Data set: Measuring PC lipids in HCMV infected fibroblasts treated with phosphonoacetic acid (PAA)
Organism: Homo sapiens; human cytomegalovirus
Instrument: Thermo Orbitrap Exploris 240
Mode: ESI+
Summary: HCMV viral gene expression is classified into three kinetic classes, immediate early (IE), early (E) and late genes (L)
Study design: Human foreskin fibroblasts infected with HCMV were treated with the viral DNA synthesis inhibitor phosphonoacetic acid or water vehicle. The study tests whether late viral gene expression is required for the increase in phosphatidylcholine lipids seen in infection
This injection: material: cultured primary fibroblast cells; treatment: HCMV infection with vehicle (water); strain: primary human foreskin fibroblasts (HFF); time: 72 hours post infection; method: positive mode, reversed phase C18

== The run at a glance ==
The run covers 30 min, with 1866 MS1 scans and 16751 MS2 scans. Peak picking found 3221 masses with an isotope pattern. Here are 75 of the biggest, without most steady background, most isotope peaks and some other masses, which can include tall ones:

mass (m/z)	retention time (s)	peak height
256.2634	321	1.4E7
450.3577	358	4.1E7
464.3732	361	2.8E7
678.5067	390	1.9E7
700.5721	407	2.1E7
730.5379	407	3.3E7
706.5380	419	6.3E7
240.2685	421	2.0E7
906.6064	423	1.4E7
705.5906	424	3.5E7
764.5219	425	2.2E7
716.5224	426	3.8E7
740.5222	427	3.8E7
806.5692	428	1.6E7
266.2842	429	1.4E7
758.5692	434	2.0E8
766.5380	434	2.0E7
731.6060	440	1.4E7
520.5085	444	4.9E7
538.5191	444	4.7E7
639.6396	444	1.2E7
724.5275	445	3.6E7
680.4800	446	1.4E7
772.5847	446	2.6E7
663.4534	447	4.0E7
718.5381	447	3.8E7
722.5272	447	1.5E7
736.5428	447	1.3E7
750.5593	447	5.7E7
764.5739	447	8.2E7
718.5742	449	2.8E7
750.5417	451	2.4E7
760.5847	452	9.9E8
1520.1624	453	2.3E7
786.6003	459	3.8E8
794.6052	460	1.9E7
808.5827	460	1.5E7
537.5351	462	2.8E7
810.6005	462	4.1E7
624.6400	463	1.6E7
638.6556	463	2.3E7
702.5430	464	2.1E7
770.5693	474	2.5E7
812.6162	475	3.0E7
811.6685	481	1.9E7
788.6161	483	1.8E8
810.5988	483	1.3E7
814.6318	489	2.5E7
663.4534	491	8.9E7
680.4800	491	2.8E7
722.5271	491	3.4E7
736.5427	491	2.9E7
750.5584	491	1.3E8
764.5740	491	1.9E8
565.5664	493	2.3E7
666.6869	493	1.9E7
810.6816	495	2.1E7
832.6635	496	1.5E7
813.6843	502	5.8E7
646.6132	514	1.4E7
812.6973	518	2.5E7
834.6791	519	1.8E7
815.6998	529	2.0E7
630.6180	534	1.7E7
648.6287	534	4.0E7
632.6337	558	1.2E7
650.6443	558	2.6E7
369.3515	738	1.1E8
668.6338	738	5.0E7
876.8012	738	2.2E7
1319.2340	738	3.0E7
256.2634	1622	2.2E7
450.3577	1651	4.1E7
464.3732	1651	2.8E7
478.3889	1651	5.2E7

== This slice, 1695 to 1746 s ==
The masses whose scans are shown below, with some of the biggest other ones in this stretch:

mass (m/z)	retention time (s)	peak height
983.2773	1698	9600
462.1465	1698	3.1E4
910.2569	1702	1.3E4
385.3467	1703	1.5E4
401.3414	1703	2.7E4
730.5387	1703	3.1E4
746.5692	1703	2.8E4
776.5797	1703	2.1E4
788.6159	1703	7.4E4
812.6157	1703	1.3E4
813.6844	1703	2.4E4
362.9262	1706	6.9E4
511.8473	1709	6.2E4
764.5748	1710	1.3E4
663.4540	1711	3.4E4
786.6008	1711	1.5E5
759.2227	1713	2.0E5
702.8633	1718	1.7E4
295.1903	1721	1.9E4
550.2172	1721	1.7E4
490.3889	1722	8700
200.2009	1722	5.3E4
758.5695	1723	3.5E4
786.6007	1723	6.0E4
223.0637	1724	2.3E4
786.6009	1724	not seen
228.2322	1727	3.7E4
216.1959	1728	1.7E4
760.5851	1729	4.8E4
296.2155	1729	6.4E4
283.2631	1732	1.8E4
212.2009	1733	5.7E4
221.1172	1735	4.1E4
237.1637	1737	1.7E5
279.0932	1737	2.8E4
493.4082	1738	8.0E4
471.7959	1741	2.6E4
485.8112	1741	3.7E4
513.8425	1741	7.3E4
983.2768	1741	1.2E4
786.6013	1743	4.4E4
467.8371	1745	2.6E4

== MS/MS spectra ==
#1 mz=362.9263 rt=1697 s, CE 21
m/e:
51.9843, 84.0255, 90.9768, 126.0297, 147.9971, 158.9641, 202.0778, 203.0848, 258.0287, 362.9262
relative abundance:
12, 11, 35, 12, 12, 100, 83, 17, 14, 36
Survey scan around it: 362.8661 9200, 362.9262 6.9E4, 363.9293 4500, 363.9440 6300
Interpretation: Reads as salt cluster ion. Estimated probability 0.86.

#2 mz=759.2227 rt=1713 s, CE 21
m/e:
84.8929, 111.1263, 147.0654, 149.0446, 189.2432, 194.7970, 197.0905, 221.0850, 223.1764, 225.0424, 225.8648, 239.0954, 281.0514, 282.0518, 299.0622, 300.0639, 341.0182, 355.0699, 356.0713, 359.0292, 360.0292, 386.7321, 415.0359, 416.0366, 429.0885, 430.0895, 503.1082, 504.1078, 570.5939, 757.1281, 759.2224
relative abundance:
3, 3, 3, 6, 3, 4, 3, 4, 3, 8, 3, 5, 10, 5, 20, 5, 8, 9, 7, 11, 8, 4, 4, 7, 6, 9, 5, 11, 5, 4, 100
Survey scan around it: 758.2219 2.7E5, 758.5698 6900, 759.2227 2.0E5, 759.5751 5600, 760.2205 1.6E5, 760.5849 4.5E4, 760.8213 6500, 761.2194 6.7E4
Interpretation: Unknown.

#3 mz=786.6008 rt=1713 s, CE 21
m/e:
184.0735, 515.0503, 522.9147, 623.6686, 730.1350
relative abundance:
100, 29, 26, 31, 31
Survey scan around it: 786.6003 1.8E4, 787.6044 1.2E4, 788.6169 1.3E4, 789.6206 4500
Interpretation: Fragments are those of a phosphatidylcholine. Mass fits PC 36:2, C44H84NO8P, as [M+H]+.
Assigned peaks: 184.0735: C5H15NO4P+

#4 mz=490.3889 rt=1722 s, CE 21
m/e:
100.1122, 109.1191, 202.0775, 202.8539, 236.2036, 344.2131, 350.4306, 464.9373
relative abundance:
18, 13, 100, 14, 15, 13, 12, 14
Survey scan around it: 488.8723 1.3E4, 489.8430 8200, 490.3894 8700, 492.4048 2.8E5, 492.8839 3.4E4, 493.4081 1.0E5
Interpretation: Best ion formula, uncertain: C30H52NO4+.

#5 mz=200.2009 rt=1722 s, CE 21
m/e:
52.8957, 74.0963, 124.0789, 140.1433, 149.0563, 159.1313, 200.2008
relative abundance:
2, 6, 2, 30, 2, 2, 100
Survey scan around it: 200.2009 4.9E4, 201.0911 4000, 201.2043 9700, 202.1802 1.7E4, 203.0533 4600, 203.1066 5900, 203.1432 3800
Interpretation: The ion is C12H26NO+. Estimated probability 0.97.
Assigned peaks: 74.0963: C4H12N+ | 140.1433: C9H18N+ (loss of C3H8O) | 200.2008: precursor

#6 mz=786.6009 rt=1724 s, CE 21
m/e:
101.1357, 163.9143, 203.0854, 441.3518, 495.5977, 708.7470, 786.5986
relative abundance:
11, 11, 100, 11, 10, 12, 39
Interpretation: Best ion formula, uncertain: C44H85NO8P+. Estimated probability 0.74.
Assigned peaks: 203.0854: C16H11+ | 786.5986: precursor

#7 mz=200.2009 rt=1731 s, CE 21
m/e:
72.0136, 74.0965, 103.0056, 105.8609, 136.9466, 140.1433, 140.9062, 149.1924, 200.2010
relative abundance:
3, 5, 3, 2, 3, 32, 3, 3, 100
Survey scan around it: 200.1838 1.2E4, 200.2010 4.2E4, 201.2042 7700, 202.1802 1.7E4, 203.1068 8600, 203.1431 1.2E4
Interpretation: The ion is C12H26NO+. Estimated probability 0.95.
Assigned peaks: 74.0965: C4H12N+ | 140.1433: C9H18N+ (loss of C3H8O) | 200.2010: precursor

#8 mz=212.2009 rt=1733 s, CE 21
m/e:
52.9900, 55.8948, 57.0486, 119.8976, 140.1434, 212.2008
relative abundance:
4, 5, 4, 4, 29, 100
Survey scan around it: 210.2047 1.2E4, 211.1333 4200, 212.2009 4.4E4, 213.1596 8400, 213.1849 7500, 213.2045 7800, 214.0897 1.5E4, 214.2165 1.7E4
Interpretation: The ion is C13H26NO+. Estimated probability 0.90.
Assigned peaks: 140.1434: C9H18N+ (loss of C4H8O) | 212.2008: precursor

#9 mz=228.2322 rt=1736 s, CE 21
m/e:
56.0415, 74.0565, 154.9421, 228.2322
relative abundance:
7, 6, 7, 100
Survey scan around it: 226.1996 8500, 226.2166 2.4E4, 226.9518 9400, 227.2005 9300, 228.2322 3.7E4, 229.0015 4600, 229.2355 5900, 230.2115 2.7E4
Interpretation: Best ion formula, uncertain: C14H30NO+.

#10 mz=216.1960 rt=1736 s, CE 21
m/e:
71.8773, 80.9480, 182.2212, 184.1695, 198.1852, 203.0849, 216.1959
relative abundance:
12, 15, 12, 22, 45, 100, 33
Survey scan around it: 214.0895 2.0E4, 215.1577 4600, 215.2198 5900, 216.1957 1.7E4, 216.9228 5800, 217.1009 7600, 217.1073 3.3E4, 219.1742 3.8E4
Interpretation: The ion is C12H26NO2+. A better scan would help confirm this. Much of the strong signal is not assigned to this ion.

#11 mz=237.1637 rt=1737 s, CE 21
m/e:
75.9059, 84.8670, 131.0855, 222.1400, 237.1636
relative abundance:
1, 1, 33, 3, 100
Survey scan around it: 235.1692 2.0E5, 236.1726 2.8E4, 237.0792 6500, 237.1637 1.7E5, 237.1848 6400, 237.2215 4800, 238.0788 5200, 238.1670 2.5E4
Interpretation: The ion is C18H21+. Estimated probability 0.93.
Assigned peaks: 131.0855: C10H11+ | 237.1636: precursor

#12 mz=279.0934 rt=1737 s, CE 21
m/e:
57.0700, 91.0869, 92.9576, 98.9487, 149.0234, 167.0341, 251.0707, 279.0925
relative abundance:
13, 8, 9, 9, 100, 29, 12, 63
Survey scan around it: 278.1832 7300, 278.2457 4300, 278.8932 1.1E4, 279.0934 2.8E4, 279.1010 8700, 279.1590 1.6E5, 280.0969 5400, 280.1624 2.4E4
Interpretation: Unknown. The spectrum may be mixed.

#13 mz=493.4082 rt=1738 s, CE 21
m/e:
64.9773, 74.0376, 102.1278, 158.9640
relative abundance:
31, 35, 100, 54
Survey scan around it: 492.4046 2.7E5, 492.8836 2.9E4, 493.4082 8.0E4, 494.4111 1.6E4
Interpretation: Best ion formula, uncertain: C30H54NO4+. The selected precursor is its M+1 isotope peak.

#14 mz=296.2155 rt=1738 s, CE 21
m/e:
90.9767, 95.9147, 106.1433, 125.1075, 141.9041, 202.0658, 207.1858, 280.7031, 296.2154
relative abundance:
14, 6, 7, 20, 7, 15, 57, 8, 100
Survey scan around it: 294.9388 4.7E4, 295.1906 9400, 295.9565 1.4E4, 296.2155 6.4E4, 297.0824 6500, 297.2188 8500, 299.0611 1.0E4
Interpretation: Ranked ion formulas (unconfirmed): C16H30N3S+, score 0.34.

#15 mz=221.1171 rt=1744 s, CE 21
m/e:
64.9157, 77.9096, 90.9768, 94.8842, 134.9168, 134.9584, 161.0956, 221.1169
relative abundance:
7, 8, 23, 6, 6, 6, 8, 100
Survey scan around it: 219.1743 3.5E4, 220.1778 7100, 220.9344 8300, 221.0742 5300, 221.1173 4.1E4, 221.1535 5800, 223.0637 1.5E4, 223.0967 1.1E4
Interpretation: Best ion formula, uncertain: C13H17O3+. Possibly formed in the source.

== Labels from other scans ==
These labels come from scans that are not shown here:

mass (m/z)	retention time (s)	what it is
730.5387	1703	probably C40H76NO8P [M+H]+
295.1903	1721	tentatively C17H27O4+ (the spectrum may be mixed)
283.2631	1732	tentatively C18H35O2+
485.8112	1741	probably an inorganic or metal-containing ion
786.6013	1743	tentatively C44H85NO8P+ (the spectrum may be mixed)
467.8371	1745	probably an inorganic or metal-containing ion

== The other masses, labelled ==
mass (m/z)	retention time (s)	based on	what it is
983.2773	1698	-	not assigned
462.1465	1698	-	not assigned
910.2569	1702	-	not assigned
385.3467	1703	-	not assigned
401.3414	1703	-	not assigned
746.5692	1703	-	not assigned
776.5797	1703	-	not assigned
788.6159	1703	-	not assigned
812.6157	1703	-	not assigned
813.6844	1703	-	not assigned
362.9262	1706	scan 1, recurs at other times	probably a salt cluster ion (perhaps background, or a peak's tail)
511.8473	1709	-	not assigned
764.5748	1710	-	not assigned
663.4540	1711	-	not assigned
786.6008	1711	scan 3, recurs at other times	PC 36:2, C44H84NO8P [M+H]+ (perhaps background, or a peak's tail)
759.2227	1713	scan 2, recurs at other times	not assigned (perhaps background, or a peak's tail)
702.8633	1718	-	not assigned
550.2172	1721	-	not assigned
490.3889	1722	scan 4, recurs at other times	tentatively C30H52NO4+ (perhaps background, or a peak's tail)
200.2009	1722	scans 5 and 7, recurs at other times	C12H26NO+ (perhaps background, or a peak's tail)
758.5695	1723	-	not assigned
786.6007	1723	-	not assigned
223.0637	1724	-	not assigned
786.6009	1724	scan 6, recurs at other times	tentatively C44H85NO8P+ (not in the survey scan, so doubtful) (perhaps background, or a peak's tail)
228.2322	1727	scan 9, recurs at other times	tentatively C14H30NO+ (perhaps background, or a peak's tail)
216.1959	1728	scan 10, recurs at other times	probably C12H26NO2+ (the spectrum may be mixed) (perhaps background, or a peak's tail)
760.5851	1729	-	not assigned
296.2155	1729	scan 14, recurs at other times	not assigned (perhaps background, or a peak's tail)
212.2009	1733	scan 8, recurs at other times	C13H26NO+ (perhaps background, or a peak's tail)
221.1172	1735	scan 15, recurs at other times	tentatively C13H17O3+ (perhaps background, or a peak's tail)
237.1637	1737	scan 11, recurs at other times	C18H21+ (perhaps background, or a peak's tail)
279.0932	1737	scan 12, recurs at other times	not assigned (perhaps background, or a peak's tail)
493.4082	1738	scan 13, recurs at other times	perhaps an isotope peak of C30H54NO4+ (perhaps background, or a peak's tail)
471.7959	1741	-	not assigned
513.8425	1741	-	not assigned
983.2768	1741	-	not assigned